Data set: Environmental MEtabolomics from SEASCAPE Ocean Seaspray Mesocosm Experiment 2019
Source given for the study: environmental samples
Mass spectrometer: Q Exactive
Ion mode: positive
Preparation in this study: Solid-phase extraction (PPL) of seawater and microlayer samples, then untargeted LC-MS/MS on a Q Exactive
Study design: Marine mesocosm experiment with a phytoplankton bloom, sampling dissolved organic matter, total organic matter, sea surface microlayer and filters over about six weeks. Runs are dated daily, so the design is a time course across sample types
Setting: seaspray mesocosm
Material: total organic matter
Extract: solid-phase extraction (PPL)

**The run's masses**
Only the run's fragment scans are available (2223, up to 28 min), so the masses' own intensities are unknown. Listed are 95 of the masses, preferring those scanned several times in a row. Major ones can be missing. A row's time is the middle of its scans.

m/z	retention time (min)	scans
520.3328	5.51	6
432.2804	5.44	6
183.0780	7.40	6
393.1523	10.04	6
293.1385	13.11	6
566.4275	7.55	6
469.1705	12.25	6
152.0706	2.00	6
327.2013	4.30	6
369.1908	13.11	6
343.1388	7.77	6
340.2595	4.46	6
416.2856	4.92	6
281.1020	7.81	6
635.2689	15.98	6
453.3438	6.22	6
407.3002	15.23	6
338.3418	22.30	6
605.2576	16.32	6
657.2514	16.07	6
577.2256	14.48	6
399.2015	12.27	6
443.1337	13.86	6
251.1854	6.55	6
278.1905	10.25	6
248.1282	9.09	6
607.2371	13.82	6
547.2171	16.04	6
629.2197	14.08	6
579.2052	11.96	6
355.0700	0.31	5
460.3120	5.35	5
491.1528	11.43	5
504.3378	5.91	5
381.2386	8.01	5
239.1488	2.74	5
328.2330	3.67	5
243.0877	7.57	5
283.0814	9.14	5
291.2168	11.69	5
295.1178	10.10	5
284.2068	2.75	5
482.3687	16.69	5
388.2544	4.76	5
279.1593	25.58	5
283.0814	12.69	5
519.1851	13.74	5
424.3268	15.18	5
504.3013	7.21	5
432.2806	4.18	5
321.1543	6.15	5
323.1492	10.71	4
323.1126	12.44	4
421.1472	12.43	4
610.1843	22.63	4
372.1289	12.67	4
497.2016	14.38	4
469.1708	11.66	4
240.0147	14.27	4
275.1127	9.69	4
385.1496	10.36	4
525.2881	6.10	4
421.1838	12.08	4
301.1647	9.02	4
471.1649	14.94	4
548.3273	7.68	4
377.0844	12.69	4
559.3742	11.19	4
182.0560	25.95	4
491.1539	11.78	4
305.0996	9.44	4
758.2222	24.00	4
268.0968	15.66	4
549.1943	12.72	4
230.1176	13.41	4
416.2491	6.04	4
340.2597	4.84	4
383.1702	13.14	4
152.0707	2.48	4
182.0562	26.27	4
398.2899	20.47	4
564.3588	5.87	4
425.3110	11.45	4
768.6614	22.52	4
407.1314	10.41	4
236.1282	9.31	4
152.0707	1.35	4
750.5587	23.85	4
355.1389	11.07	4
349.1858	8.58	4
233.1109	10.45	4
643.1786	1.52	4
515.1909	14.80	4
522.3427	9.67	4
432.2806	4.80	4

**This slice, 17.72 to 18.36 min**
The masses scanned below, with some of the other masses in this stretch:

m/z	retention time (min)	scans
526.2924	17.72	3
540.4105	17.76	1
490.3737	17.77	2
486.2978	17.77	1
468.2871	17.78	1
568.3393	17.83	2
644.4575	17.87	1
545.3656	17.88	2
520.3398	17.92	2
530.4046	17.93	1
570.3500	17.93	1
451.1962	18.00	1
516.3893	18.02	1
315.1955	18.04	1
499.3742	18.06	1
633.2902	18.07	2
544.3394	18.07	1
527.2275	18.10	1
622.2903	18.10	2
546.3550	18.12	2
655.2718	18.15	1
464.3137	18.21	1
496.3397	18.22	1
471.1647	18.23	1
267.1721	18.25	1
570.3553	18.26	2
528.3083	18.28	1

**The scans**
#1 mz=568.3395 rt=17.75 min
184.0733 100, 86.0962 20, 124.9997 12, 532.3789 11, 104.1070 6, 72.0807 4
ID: LPC 22:6, C30H50NO7P, [M+H]+; lysophosphatidylcholine by its class-specific fragments. The chain is known only by its carbons and double bonds.
Peaks: 184.0733 C5H15NO4P+ | 124.9997 C2H6O4P+ | 104.1070 C5H14NO+ | 86.0962 C5H12N+

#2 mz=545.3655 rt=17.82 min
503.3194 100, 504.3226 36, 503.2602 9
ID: Likely formula C27H54O9 ([M+Na]+, ion C27H54NaO9+). Likely class: Organooxygen compounds. Another ion of the same compound would help confirm this.
Peaks: 503.3194 C24H48NaO9+

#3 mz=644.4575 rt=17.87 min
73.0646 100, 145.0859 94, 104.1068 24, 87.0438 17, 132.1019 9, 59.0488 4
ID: Best ion formula, uncertain: C31H66NO12+.
Peaks: 145.0859 C7H13O3+ | 87.0438 C4H7O2+ | 73.0646 C4H9O+

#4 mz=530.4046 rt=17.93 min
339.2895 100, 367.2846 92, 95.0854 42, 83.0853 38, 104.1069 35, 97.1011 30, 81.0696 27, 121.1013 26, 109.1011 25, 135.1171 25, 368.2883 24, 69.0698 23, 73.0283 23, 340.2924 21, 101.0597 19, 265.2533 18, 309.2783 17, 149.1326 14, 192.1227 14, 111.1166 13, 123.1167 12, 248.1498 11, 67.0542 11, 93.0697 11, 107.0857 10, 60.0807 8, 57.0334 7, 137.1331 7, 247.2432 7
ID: Tentative formulas, best first: C29H56NO7+ 0.77. If C29H56NO7+: peaks explained: 367.2846 C22H39O4+, 339.2895 C21H39O3+, 309.2783 C20H37O2+, 265.2533 C18H33O+, 248.1498 C11H22NO5+, 192.1227 C8H18NO4+, 149.1326 C11H17+, 137.1331 C10H17+, 135.1171 C10H15+, 123.1167 C9H15+, 121.1013 C9H13+, 111.1166 C8H15+, 109.1011 C8H13+, 107.0857 C8H11+, 104.1069 C5H14NO+, 101.0597 C5H9O2+, 97.1011 C7H13+, 95.0854 C7H11+, 93.0697 C7H9+, 83.0853 C6H11+, 81.0696 C6H9+, 73.0283 C3H5O2+, 69.0698 C5H9+, 67.0542 C5H7+, 60.0807 C3H10N+, 57.0334 C3H5O+.

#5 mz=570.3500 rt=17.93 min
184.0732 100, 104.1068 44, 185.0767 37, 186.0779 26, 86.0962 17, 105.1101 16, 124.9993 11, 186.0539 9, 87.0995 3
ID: By mass alone: 104.1068 C5H14NO+, 86.0962 C5H12N+.

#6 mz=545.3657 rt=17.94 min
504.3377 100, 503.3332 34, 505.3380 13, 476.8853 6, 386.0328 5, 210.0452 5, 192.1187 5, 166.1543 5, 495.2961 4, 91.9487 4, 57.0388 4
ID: Best ion formula, uncertain: C27H54NaO9+. This scan alone may not settle the call.

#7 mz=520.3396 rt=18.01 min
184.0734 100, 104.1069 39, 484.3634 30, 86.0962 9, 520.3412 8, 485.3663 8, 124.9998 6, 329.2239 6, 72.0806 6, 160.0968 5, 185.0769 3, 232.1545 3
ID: LPC 18:2, C26H50NO7P, [M+H]+; lysophosphatidylcholine by its class-specific fragments. Double-bond position and branching are not determined.
Peaks: 520.3412 precursor | 329.2239 C18H34O3P+ | 184.0734 C5H15NO4P+ | 160.0968 C7H14NO3+ | 124.9998 C2H6O4P+ | 104.1069 C5H14NO+ | 86.0962 C5H12N+ | 72.0806 C4H10N+

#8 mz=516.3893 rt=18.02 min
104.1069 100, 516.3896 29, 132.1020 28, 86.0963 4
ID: Best ion formula, uncertain: C28H54NO7+.
Peaks: 516.3896 precursor | 132.1020 C6H14NO2+ | 104.1069 C5H14NO+ | 86.0963 C5H12N+

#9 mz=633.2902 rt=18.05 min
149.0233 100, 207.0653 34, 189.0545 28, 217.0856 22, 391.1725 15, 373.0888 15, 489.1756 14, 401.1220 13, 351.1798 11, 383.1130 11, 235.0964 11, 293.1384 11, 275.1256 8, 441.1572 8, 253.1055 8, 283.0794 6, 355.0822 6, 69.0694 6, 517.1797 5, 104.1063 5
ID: Best ion formula, uncertain: C33H45O12+.
Peaks: 489.1756 C25H29O10+ | 401.1220 C21H21O8+ | 383.1130 C21H19O7+ | 351.1798 C19H27O6+ | 293.1384 C16H21O5+ | 235.0964 C13H15O4+ | 217.0856 C13H13O3+ | 207.0653 C11H11O4+ | 189.0545 C11H9O3+ | 149.0233 C8H5O3+ | 69.0694 C5H9+

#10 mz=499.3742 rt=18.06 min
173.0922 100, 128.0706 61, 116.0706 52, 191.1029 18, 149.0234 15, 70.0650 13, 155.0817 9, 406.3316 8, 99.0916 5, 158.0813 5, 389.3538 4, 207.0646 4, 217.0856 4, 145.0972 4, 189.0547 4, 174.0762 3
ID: Likely formula C27H50N2O6 ([M+H]+, ion C27H51N2O6+).
Peaks: 406.3316 C25H44NO3+ | 191.1029 C7H15N2O4+ | 173.0922 C7H13N2O3+ | 158.0813 C7H12NO3+ | 155.0817 C7H11N2O2+ | 149.0234 C8H5O3+ | 128.0706 C6H10NO2+ | 116.0706 C5H10NO2+ | 99.0916 C5H11N2+ | 70.0650 C4H8N+

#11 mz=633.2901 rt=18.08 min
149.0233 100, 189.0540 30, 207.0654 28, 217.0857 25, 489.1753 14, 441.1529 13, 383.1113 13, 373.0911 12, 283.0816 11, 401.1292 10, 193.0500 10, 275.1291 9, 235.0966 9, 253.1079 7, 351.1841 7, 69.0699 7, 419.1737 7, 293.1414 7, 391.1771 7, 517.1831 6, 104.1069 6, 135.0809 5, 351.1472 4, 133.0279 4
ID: Best ion formula, uncertain: C33H45O12+.
Peaks: 489.1753 C25H29O10+ | 441.1529 C24H25O8+ | 383.1113 C21H19O7+ | 373.0911 C19H17O8+ | 283.0816 C13H15O7+ | 253.1079 C13H17O5+ | 235.0966 C13H15O4+ | 217.0857 C13H13O3+ | 207.0654 C11H11O4+ | 193.0500 C10H9O4+ | 189.0540 C11H9O3+ | 149.0233 C8H5O3+ | 135.0809 C9H11O+ | 133.0279 C8H5O2+ | 69.0699 C5H9+

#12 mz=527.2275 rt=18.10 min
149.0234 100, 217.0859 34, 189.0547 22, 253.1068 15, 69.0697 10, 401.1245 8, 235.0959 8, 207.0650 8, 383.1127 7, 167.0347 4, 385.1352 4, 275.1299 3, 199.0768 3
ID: Best ion formula, uncertain: C29H35O9+.
Peaks: 383.1127 C21H19O7+ | 253.1068 C13H17O5+ | 235.0959 C13H15O4+ | 217.0859 C13H13O3+ | 207.0650 C11H11O4+ | 189.0547 C11H9O3+ | 149.0234 C8H5O3+ | 69.0697 C5H9+

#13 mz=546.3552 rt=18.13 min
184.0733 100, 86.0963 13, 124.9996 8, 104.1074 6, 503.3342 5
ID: [M+H]+ of LPC 20:3, C28H52NO7P (rule-based lipid annotation).
Peaks: 184.0733 C5H15NO4P+ | 124.9996 C2H6O4P+ | 104.1074 C5H14NO+ | 86.0963 C5H12N+

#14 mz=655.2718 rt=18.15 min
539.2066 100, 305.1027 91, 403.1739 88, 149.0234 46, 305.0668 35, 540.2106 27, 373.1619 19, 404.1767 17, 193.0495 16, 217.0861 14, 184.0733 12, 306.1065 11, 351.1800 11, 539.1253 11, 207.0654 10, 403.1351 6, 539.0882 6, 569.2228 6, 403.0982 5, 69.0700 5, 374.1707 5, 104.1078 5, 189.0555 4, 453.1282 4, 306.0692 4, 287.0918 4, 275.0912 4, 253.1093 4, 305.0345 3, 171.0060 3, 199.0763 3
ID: Likely formula C33H44O12 ([M+Na]+, ion C33H44NaO12+).
Peaks: 403.1739 C22H27O7+ | 403.1351 C19H24NaO8+ | 373.1619 C19H26NaO6+ | 351.1800 C19H27O6+ | 305.1027 C16H17O6+ | 287.0918 C16H15O5+ | 217.0861 C13H13O3+ | 207.0654 C11H11O4+ | 193.0495 C10H9O4+ | 189.0555 C11H9O3+ | 149.0234 C8H5O3+ | 69.0700 C5H9+

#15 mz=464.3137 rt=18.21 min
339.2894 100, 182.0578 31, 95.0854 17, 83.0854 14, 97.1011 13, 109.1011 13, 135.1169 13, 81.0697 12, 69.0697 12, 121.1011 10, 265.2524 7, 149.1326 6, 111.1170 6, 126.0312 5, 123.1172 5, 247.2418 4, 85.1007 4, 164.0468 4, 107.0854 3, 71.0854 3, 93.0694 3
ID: Level 3: related to LPE 18:1, with -O (-15.9949 Da). Formula C23H46NO6P, [M+H]+. The scaffold is a hypothesis.
Peaks: 339.2894 C21H39O3+ | 265.2524 C18H33O+ | 247.2418 C18H31+ | 149.1326 C11H17+ | 135.1169 C10H15+ | 126.0312 C2H9NO3P+ | 123.1172 C9H15+ | 121.1011 C9H13+ | 111.1170 C8H15+ | 109.1011 C8H13+ | 107.0854 C8H11+ | 97.1011 C7H13+ | 95.0854 C7H11+ | 93.0694 C7H9+ | 85.1007 C6H13+ | 83.0854 C6H11+ | 81.0697 C6H9+ | 71.0854 C5H11+ | 69.0697 C5H9+

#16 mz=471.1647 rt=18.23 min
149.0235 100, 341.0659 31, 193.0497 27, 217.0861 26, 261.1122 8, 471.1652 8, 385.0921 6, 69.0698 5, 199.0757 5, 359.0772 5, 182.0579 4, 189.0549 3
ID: Best ion formula, uncertain: C25H27O9+. Possibly formed in the source.
Peaks: 471.1652 precursor | 385.0921 C20H17O8+ | 341.0659 C18H13O7+ | 261.1122 C15H17O4+ | 217.0861 C13H13O3+ | 199.0757 C13H11O2+ | 193.0497 C10H9O4+ | 149.0235 C8H5O3+ | 69.0698 C5H9+

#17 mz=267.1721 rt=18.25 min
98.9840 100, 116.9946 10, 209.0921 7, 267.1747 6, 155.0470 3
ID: Tentatively Tributyl phosphate, CCCCOP(=O)(OCCCC)OCCCC (C12H27O4P, [M+H]+). Likely class: Organic phosphoric acids and derivatives.
Peaks: 267.1747 precursor | 98.9840 H4O4P+
Chance of each structure for C12H27O4P [M+H]+: Tributyl phosphate, CCCCOP(=O)(OCCCC)OCCCC, p=0.62 | Triisobutyl phosphate, CC(C)COP(=O)(OCC(C)C)OCC(C)C, p=0.04 | something else, p=0.34

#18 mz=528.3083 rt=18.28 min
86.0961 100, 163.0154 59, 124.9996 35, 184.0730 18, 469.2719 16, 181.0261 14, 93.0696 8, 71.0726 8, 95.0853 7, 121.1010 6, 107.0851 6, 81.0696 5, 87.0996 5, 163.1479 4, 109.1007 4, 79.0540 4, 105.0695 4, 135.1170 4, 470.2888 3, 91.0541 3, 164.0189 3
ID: A weak lead: LPE 22:5, C27H46NO7P, [M+H]+. This scan alone may not settle the call.
Peaks: 469.2719 C25H42O6P+ | 184.0730 C5H15NO4P+ | 181.0261 C5H10O5P+ | 163.1479 C12H19+ | 163.0154 C5H8O4P+ | 124.9996 C2H6O4P+ | 121.1010 C9H13+ | 107.0851 C8H11+ | 95.0853 C7H11+ | 93.0696 C7H9+ | 86.0961 C5H12N+ | 81.0696 C6H9+

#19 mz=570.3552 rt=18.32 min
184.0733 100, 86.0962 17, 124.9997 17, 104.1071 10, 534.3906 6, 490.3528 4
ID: Lipid: LPC 22:5 (C30H52NO7P, [M+H]+).
Peaks: 184.0733 C5H15NO4P+ | 124.9997 C2H6O4P+ | 104.1071 C5H14NO+ | 86.0962 C5H12N+

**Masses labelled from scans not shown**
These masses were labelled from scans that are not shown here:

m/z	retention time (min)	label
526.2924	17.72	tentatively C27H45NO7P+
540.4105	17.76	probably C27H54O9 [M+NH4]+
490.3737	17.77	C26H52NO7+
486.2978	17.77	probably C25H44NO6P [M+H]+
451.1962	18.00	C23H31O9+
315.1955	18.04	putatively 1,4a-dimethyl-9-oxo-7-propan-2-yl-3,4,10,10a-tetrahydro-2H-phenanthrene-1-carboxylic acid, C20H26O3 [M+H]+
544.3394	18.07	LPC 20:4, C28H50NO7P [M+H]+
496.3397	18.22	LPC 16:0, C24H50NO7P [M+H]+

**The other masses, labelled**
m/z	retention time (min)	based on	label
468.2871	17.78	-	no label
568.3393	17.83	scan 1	LPC 22:6, C30H50NO7P [M+H]+
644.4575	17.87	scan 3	tentatively C31H66NO12+
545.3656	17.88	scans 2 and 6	probably C27H54O9 [M+Na]+
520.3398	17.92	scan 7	LPC 18:2, C26H50NO7P [M+H]+
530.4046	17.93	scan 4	no label
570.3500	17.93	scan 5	no label
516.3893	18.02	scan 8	tentatively C28H54NO7+
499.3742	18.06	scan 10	probably C27H50N2O6 [M+H]+
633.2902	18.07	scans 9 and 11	tentatively C33H45O12+
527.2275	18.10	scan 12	tentatively C29H35O9+
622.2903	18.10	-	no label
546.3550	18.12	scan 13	LPC 20:3, C28H52NO7P [M+H]+
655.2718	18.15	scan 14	probably C33H44O12 [M+Na]+
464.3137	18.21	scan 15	probably C23H46NO6P [M+H]+
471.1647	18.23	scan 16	tentatively C25H27O9+
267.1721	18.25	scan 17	tentatively Tributyl phosphate, C12H27O4P [M+H]+, usually a lab contaminant
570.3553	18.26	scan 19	LPC 22:5, C30H52NO7P [M+H]+
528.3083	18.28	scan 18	tentatively LPE 22:5, C27H46NO7P [M+H]+